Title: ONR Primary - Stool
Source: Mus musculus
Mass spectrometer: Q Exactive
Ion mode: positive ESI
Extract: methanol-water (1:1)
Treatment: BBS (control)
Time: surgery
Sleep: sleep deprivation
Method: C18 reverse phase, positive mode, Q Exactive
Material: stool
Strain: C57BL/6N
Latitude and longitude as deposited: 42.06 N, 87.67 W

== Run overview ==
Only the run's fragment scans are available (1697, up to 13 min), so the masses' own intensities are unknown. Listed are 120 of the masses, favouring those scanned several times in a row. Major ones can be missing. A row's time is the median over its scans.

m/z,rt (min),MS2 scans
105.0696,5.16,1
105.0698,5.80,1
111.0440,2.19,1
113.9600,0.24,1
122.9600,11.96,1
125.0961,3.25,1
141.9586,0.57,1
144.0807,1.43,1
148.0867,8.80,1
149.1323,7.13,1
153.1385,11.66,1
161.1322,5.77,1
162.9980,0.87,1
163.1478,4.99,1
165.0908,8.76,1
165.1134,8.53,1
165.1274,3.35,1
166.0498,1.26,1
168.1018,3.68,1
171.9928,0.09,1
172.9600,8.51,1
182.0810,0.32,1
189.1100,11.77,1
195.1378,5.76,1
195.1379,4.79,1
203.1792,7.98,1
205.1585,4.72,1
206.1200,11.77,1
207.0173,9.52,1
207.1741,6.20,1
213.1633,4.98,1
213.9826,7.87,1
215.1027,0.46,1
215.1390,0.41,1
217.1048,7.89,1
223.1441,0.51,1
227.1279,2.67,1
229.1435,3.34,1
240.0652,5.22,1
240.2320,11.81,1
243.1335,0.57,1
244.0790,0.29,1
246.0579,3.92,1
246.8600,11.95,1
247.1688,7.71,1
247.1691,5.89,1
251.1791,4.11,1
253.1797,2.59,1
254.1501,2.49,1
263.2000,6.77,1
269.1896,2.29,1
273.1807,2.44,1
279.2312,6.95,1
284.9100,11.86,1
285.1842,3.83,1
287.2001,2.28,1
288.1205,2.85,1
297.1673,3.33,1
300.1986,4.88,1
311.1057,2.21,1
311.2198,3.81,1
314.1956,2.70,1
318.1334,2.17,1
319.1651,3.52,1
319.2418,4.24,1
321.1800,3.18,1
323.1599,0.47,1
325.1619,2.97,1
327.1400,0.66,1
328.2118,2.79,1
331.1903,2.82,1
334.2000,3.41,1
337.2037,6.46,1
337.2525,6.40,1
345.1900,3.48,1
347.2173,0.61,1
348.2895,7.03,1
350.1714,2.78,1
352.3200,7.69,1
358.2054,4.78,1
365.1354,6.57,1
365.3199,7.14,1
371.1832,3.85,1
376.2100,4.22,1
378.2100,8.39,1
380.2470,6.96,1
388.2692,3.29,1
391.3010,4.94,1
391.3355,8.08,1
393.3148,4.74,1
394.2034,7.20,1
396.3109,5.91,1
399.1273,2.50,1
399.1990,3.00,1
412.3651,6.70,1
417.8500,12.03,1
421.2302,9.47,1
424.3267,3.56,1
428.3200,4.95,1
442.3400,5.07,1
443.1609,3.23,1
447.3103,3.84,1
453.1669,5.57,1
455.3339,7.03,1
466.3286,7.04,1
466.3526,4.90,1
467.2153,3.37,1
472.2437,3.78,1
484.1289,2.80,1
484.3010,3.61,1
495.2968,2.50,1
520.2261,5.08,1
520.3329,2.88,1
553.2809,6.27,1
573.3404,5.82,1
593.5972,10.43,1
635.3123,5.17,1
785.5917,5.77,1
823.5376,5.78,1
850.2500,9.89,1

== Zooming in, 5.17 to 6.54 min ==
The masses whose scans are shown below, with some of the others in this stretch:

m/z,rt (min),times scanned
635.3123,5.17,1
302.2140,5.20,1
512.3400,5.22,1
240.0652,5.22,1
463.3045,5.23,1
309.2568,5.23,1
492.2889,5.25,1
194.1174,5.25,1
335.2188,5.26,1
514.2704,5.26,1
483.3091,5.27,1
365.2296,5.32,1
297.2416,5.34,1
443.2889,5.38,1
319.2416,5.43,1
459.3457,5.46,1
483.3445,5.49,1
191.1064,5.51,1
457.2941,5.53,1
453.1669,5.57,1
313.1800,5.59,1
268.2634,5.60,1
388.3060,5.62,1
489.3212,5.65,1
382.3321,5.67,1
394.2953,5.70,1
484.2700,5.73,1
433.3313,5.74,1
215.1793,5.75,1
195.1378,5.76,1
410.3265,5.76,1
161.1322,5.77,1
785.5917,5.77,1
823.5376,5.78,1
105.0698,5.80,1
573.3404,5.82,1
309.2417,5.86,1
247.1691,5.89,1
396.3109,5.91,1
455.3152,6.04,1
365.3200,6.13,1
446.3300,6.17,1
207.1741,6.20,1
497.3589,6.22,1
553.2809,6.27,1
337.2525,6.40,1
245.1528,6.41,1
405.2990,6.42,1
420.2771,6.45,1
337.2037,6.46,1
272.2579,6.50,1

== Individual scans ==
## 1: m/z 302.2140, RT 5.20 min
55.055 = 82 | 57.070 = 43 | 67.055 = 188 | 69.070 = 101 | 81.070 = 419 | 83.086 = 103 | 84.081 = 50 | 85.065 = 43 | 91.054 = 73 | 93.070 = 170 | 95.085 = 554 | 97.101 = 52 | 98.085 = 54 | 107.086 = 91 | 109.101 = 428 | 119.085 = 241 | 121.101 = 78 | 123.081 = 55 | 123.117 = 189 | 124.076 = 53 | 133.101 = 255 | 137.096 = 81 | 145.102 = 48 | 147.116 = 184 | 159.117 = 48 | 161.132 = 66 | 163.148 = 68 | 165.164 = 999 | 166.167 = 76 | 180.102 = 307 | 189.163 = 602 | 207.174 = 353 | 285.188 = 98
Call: Best ion formula, uncertain: C16H32NO2S+. (p = 0.81).
Annotated peaks:
  285.188 C16H29O2S+
  207.174 C14H23O+
  189.163 C14H21+
  165.164 C12H21+
  163.148 C12H19+
  161.132 C12H17+
  159.117 C12H15+
  147.116 C11H15+
  145.102 C11H13+
  137.096 C9H13O+
  133.101 C10H13+
  124.076 C7H10NO+
  123.117 C9H15+
  123.081 C8H11O+
  121.101 C9H13+
  119.085 C9H11+
  109.101 C8H13+
  107.086 C8H11+
  97.101 C7H13+
  95.085 C7H11+
  93.070 C7H9+
  91.054 C7H7+
  85.065 C5H9O+
  84.081 C5H10N+
  83.086 C6H11+
  81.070 C6H9+
  69.070 C5H9+
  67.055 C5H7+
  57.070 C4H9+
  55.055 C4H7+

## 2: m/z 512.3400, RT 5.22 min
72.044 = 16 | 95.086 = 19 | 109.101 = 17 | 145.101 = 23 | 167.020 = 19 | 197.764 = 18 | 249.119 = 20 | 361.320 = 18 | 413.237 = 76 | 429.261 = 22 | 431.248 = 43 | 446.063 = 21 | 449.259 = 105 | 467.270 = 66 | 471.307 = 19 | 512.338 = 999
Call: Small ions: 145.101 C11H13+, 109.101 C8H13+, 95.086 C7H11+, 72.044 C3H6NO+. Formula: undetermined. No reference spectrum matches.

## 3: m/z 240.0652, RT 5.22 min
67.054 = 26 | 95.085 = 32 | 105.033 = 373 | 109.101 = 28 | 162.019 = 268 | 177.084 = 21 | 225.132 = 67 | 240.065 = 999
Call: Ion C14H10NO3+, likely [M+H]+ of C14H9NO3; structure open. A better scan would help confirm this. (p = 0.84).
Chance of each structure:
  30% 6-Benzoyl-2(3H)-benzoxazolone, O=C(c1ccccc1)c1ccc2nc(O)oc2c1 as [M+H]+
  22% Benzoylpas, O=C(Nc1ccc(C(=O)O)c(O)c1)c1ccccc1 as [M+H-H2O]+
  3% (2-cyanatophenyl) benzoate, N#COc1ccccc1OC(=O)c1ccccc1 as [M+H]+
  45% something else
Annotated peaks:
  240.065 C14H10NO3+ (precursor)
  105.033 C7H5O+

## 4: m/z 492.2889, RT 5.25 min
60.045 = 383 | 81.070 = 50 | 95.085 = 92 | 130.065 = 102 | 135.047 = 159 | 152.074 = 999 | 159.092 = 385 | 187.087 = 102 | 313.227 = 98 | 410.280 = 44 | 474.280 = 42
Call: Best ion formula, uncertain: C26H42N3O4S+. (p = 0.57).
Chance of each structure for C26H41N3O4S [M+H]+:
  17% CCCCCCCCCC(=O)NC(Cc1c[nH]c2ccccc12)C(=O)NC(CO)CCS(C)=O (in silico)
  83% something else
Annotated peaks:
  474.280 C26H40N3O3S+
  410.280 C25H36N3O2+
  313.227 C20H29N2O+
  187.087 C11H11N2O+
  159.092 C10H11N2+
  152.074 C5H14NO2S+
  135.047 C5H11O2S+
  130.065 C9H8N+
  95.085 C7H11+
  81.070 C6H9+
  60.045 C2H6NO+

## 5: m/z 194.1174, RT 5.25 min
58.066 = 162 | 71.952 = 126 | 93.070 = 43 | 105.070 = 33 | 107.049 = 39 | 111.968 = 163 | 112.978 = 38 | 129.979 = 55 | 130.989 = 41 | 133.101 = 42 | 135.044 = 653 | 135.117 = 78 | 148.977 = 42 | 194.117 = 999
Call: Ion C11H16NO2+, likely [M]+ of C11H16NO2; structure open. (p = 0.78).
Chance of each structure for C11H16NO2 [M]+:
  48% (4-carboxyphenyl)methyl-trimethylazanium, C[N+](C)(C)Cc1ccc(C(=O)O)cc1
  3% (3-carboxyphenyl)methyl-trimethylazanium, C[N+](C)(C)Cc1cccc(C(=O)O)c1
  49% something else
Annotated peaks:
  194.117 C11H16NO2+ (precursor)
  135.117 C10H15+
  135.044 C8H7O2+
  133.101 C10H13+
  107.049 C7H7O+
  105.070 C8H9+
  93.070 C7H9+
  58.066 C3H8N+

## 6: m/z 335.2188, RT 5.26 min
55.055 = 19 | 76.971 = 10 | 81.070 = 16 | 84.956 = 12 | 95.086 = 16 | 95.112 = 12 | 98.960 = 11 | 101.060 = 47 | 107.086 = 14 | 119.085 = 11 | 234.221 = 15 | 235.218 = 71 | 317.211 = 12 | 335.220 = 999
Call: Best ion formula, uncertain: C18H32NaO4+. A better scan would help confirm this.

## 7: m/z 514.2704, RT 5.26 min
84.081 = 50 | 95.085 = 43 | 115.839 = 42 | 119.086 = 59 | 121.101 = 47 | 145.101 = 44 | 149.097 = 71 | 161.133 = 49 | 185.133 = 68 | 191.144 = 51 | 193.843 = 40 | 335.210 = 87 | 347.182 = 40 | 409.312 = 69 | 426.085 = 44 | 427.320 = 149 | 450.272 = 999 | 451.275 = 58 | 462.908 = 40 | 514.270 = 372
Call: Small ions: 149.097 C10H13O+, 119.086 C9H11+, 84.081 C5H10N+. Formula: undetermined. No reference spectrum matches.

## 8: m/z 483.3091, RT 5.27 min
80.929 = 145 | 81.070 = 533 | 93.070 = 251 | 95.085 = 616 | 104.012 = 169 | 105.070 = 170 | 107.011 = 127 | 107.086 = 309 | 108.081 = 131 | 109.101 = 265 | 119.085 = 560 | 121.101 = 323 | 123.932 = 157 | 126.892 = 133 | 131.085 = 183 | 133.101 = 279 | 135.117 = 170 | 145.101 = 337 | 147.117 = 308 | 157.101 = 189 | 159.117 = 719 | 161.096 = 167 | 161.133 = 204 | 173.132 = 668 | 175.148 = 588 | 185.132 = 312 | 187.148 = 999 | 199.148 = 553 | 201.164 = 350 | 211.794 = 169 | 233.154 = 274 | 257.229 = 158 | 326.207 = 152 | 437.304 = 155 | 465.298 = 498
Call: Best ion formula, uncertain: C28H44NaO5+. Another ion of the same compound would help confirm this. (p = 0.83).
Annotated peaks:
  465.298 C28H42NaO4+
  437.304 C27H42NaO3+
  233.154 C15H21O2+
  201.164 C15H21+
  199.148 C15H19+
  187.148 C14H19+
  185.132 C14H17+
  175.148 C13H19+
  173.132 C13H17+
  161.133 C12H17+
  161.096 C11H13O+
  159.117 C12H15+
  157.101 C12H13+
  147.117 C11H15+
  145.101 C11H13+
  135.117 C10H15+
  133.101 C10H13+
  131.085 C10H11+
  121.101 C9H13+
  119.085 C9H11+
  109.101 C8H13+
  107.086 C8H11+
  107.011 C4H4NaO2+
  105.070 C8H9+
  95.085 C7H11+
  93.070 C7H9+
  81.070 C6H9+

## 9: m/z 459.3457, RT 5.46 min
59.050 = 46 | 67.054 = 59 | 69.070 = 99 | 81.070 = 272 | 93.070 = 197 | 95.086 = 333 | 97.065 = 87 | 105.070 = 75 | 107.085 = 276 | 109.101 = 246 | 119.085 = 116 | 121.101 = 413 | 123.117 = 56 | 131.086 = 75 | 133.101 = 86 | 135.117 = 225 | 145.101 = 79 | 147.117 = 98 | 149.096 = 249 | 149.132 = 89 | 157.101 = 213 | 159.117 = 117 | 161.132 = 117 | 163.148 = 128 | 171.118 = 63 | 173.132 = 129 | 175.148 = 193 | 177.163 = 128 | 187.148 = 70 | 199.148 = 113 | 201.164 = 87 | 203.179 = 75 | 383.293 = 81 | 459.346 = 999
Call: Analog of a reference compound (COC(=O)C1(C)CCC2(C)CCC3(C)C(=C2C1)CC(=O)C1C2(C)CCC(O)C(C)(C)C2CCC13C); mass difference -26.0157, -C2H2. 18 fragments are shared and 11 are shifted. Formula C29H46O4, [M+H]+. Suggests C2H2 fewer. Treat the relationship as a lead only.
Annotated peaks:
  459.346 C29H47O4+ (precursor)
  199.148 C15H19+
  187.148 C14H19+
  177.163 C13H21+
  175.148 C13H19+
  173.132 C13H17+
  171.118 C13H15+
  163.148 C12H19+
  161.132 C12H17+
  159.117 C12H15+
  157.101 C12H13+
  149.132 C11H17+
  149.096 C10H13O+
  147.117 C11H15+
  145.101 C11H13+
  135.117 C10H15+
  133.101 C10H13+
  131.086 C10H11+
  123.117 C9H15+
  121.101 C9H13+
  119.085 C9H11+
  109.101 C8H13+
  107.085 C8H11+
  105.070 C8H9+
  97.065 C6H9O+
  95.086 C7H11+
  93.070 C7H9+
  81.070 C6H9+
  69.070 C5H9+
  67.054 C5H7+

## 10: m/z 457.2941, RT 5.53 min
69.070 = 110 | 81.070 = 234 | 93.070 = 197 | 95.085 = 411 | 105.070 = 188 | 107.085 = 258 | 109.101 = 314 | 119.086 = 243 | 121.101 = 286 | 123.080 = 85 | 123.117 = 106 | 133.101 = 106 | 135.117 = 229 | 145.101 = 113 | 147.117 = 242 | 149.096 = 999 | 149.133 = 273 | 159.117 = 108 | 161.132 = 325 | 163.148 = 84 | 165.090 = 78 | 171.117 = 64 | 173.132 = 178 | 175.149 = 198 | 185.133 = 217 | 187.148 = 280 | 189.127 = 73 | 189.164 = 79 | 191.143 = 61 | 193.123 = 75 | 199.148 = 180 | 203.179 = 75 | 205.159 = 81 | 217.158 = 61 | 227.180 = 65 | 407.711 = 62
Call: Composition C28H41O5+; not identified further. (p = 0.96).
Annotated peaks:
  227.180 C17H23+
  217.158 C15H21O+
  205.159 C14H21O+
  203.179 C15H23+
  199.148 C15H19+
  193.123 C12H17O2+
  191.143 C13H19O+
  189.164 C14H21+
  189.127 C13H17O+
  187.148 C14H19+
  185.133 C14H17+
  173.132 C13H17+
  171.117 C13H15+
  165.090 C10H13O2+
  163.148 C12H19+
  161.132 C12H17+
  159.117 C12H15+
  149.133 C11H17+
  149.096 C10H13O+
  147.117 C11H15+
  145.101 C11H13+
  135.117 C10H15+
  133.101 C10H13+
  123.117 C9H15+
  123.080 C8H11O+
  121.101 C9H13+
  119.086 C9H11+
  109.101 C8H13+
  107.085 C8H11+
  105.070 C8H9+
  95.085 C7H11+
  93.070 C7H9+
  81.070 C6H9+
  69.070 C5H9+

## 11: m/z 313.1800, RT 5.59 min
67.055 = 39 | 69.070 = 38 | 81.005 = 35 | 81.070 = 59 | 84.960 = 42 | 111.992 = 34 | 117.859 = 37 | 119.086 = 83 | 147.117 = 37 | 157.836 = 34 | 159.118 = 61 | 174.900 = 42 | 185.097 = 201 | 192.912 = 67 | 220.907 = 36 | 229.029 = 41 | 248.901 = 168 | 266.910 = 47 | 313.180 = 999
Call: Best ion formula, uncertain: C20H25O3+.

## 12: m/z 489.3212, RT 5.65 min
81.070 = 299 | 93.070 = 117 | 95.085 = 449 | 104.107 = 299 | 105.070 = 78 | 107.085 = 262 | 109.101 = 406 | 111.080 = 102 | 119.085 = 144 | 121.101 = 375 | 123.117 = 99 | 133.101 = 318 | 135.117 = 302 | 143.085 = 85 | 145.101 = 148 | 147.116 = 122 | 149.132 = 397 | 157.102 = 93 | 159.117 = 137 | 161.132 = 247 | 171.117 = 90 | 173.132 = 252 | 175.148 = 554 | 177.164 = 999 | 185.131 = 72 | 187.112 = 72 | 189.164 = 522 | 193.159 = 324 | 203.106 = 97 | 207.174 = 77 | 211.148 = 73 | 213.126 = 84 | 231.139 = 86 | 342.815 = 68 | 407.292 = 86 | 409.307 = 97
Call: Composition C29H45O6+; not identified further. (p = 0.99).
Annotated peaks:
  407.292 C28H39O2+
  213.126 C15H17O+
  211.148 C16H19+
  207.174 C14H23O+
  203.106 C13H15O2+
  193.159 C13H21O+
  189.164 C14H21+
  187.112 C13H15O+
  177.164 C13H21+
  175.148 C13H19+
  173.132 C13H17+
  171.117 C13H15+
  161.132 C12H17+
  159.117 C12H15+
  157.102 C12H13+
  149.132 C11H17+
  147.116 C11H15+
  145.101 C11H13+
  143.085 C11H11+
  135.117 C10H15+
  133.101 C10H13+
  123.117 C9H15+
  121.101 C9H13+
  119.085 C9H11+
  111.080 C7H11O+
  109.101 C8H13+
  107.085 C8H11+
  105.070 C8H9+
  95.085 C7H11+
  93.070 C7H9+
  81.070 C6H9+

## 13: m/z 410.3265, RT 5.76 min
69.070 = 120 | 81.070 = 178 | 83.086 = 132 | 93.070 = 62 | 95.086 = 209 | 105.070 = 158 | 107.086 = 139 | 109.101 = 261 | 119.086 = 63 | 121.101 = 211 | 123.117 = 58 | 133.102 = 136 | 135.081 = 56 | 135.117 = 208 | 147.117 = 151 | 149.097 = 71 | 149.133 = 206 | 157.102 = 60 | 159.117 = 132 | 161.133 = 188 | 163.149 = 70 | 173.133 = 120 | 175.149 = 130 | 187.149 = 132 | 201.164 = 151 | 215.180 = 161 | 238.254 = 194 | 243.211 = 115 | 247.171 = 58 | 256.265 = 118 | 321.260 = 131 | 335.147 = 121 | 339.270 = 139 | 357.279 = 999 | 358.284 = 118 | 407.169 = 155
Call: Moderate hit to ChenoDeoxyCholic acid, CC(CCC(=O)O)C1CCC2C3C(O)CC4CC(O)CCC4(C)C3CCC12C; C24H40O4 as [M+NH4]+. The formula is firmer than the structure. Could also be Deoxycholic acid (CC(CCC(=O)O)C1CCC2C3CCC4CC(O)CCC4(C)C3CC(O)C12C). (Lipids and lipid-like molecules > Steroids and steroid derivatives).
Annotated peaks:
  357.279 C24H37O2+
  339.270 C24H35O+
  215.180 C16H23+
  201.164 C15H21+
  175.149 C13H19+
  161.133 C12H17+
  159.117 C12H15+
  149.133 C11H17+
  147.117 C11H15+
  135.117 C10H15+
  133.102 C10H13+
  123.117 C9H15+
  121.101 C9H13+
  119.086 C9H11+
  109.101 C8H13+
  107.086 C8H11+
  105.070 C8H9+
  95.086 C7H11+
  93.070 C7H9+
  83.086 C6H11+
  81.070 C6H9+
  69.070 C5H9+

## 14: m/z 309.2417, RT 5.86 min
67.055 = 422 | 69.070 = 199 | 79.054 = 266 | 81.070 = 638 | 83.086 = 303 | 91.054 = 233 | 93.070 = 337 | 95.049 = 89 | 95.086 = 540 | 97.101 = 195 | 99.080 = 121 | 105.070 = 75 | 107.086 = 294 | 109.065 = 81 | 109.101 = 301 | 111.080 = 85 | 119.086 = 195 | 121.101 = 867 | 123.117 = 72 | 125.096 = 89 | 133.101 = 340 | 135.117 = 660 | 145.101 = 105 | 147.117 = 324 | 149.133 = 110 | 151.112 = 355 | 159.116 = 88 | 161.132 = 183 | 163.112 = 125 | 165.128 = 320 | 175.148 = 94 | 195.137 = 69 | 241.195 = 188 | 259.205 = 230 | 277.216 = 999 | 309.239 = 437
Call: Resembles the [M+H]+ spectrum of FA 18:3;O (m/z 295.2268); the precursor differs by +CH2. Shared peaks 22, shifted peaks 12. That gives C19H32O3 ([M+H]+). Suggests one more CH2 (methylated form or homolog). The formula is firmer than the structure.
Annotated peaks:
  309.239 C19H33O3+ (precursor)
  277.216 C18H29O2+
  259.205 C18H27O+
  175.148 C13H19+
  165.128 C11H17O+
  161.132 C12H17+
  151.112 C10H15O+
  149.133 C11H17+
  147.117 C11H15+
  145.101 C11H13+
  135.117 C10H15+
  133.101 C10H13+
  125.096 C8H13O+
  123.117 C9H15+
  121.101 C9H13+
  119.086 C9H11+
  111.080 C7H11O+
  109.101 C8H13+
  109.065 C7H9O+
  107.086 C8H11+
  105.070 C8H9+
  99.080 C6H11O+
  97.101 C7H13+
  95.086 C7H11+
  95.049 C6H7O+
  93.070 C7H9+
  91.054 C7H7+
  83.086 C6H11+
  81.070 C6H9+
  79.054 C6H7+
  69.070 C5H9+
  67.055 C5H7+

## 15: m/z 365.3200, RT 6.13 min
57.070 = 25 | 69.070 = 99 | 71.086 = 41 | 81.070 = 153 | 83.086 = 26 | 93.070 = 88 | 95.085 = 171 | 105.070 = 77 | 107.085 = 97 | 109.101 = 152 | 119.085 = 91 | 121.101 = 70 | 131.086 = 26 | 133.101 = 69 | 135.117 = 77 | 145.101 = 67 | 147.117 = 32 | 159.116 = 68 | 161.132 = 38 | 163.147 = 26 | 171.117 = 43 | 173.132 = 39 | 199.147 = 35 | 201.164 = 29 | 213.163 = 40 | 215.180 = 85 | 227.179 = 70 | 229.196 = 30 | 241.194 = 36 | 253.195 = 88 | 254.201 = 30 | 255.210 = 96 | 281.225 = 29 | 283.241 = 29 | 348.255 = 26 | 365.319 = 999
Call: Composition C27H41+; not identified further. (p = 0.99). Likely class: Steroids and steroid derivatives.
Annotated peaks:
  365.319 C27H41+ (precursor)
  283.241 C21H31+
  281.225 C21H29+
  255.210 C19H27+
  253.195 C19H25+
  241.194 C18H25+
  229.196 C17H25+
  227.179 C17H23+
  215.180 C16H23+
  213.163 C16H21+
  201.164 C15H21+
  199.147 C15H19+
  173.132 C13H17+
  171.117 C13H15+
  163.147 C12H19+
  161.132 C12H17+
  159.116 C12H15+
  147.117 C11H15+
  145.101 C11H13+
  135.117 C10H15+
  133.101 C10H13+
  131.086 C10H11+
  121.101 C9H13+
  119.085 C9H11+
  109.101 C8H13+
  107.085 C8H11+
  105.070 C8H9+
  95.085 C7H11+
  93.070 C7H9+
  83.086 C6H11+
  81.070 C6H9+
  71.086 C5H11+
  69.070 C5H9+
  57.070 C4H9+

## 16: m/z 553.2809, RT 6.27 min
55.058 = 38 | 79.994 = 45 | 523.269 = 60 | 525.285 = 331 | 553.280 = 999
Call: Best ion formula, uncertain: C33H37N4O4+. (p = 0.50).
Chance of each structure for C33H36N4O4 [M+H]+:
  10% C=CC1=C(C)c2cc3nc(c(C)c4[nH]c(cc5[nH]c(cc1n2)c(C)c5CC)c(C)c4OC=O)C(CCOC=O)C3C
  90% something else
Annotated peaks:
  553.280 C33H37N4O4+ (precursor)
  525.285 C32H37N4O3+
  523.269 C32H35N4O3+

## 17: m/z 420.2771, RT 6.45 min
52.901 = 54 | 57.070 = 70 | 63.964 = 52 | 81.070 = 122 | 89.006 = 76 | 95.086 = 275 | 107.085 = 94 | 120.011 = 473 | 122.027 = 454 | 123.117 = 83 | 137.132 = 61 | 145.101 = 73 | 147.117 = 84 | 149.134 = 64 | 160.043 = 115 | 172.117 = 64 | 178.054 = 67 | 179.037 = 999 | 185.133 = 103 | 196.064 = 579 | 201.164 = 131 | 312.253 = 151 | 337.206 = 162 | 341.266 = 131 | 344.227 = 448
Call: Ion C21H42NO5S+, likely [M+H]+ of C21H41NO5S; structure open. (p = 0.90). Likely class: Carboxylic acids and derivatives.
Chance of each structure for C21H41NO5S [M+H]+:
  22% CCCCCCCCCCCCCCC(=O)NC(CSCC(O)CO)C(=O)O (in silico)
  78% something else
Annotated peaks:
  344.227 C18H34NO3S+
  337.206 C19H31NO2S+•
  312.253 C18H34NO3+
  201.164 C15H21+
  196.064 C6H14NO4S+
  185.133 C14H17+
  179.037 C6H11O4S+
  160.043 C6H10NO2S+
  147.117 C11H15+
  145.101 C11H13+
  137.132 C10H17+
  123.117 C9H15+
  122.027 C3H8NO2S+
  120.011 C3H6NO2S+
  107.085 C8H11+
  95.086 C7H11+
  89.006 C3H5OS+
  81.070 C6H9+
  57.070 C4H9+

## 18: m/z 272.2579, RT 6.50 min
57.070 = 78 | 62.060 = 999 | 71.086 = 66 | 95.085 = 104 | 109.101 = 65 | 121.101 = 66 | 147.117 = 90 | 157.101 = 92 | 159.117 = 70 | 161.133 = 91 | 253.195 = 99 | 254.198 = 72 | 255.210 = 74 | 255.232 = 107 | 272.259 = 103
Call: N-acylethanolamine; NAE 14:0; C16H33NO2; [M+H]+.
Annotated peaks:
  272.259 C16H34NO2+ (precursor)
  255.232 C16H31O2+
  147.117 C11H15+
  121.101 C9H13+
  109.101 C8H13+
  95.085 C7H11+
  71.086 C5H11+
  62.060 C2H8NO+
  57.070 C4H9+

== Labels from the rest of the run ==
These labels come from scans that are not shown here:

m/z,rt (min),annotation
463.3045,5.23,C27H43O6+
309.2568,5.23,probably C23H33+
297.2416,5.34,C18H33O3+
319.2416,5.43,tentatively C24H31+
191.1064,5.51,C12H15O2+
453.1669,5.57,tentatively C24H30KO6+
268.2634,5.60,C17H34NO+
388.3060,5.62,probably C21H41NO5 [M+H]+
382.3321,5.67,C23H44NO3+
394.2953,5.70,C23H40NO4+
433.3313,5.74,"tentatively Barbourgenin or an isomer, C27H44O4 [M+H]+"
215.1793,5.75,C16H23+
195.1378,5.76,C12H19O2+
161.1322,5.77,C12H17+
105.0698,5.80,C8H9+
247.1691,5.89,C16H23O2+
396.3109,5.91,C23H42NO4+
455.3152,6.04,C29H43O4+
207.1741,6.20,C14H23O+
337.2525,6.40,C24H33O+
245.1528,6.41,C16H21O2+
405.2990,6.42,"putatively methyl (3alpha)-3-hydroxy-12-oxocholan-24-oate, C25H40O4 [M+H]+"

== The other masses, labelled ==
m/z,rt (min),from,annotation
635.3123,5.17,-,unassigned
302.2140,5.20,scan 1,tentatively C16H32NO2S+
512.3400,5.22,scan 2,unassigned
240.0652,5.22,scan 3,probably C14H9NO3 [M+H]+
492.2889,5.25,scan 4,tentatively C26H42N3O4S+
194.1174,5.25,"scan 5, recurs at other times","probably C11H16NO2 [M]+ (perhaps background, or a peak's tail)"
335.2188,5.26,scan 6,tentatively C18H32NaO4+
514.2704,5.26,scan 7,unassigned
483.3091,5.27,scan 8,tentatively C28H44NaO5+
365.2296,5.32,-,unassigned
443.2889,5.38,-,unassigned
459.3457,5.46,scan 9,probably C29H46O4 [M+H]+
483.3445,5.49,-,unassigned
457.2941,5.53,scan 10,C28H41O5+
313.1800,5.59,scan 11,tentatively C20H25O3+
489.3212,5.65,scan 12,C29H45O6+
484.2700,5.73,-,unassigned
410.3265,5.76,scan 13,"tentatively ChenoDeoxyCholic acid or an isomer, C24H40O4 [M+NH4]+"
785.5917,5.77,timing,probably [2M+H]+ of the molecule that gives 410.3265 (tentatively ChenoDeoxyCholic acid or an isomer)
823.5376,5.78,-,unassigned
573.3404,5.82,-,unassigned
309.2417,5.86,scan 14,probably C19H32O3 [M+H]+
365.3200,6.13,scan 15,C27H41+
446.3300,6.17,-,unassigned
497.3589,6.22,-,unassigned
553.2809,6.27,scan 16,tentatively C33H37N4O4+
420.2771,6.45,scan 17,probably C21H41NO5S [M+H]+
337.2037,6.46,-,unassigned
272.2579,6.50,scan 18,"NAE 14:0, C16H33NO2 [M+H]+"

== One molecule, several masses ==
- At 5.76 min, 2 masses probably come from one molecule, tentatively ChenoDeoxyCholic acid or an isomer (C24H40O4): 410.3265 [M+NH4]+ and 785.5917 [2M+H]+.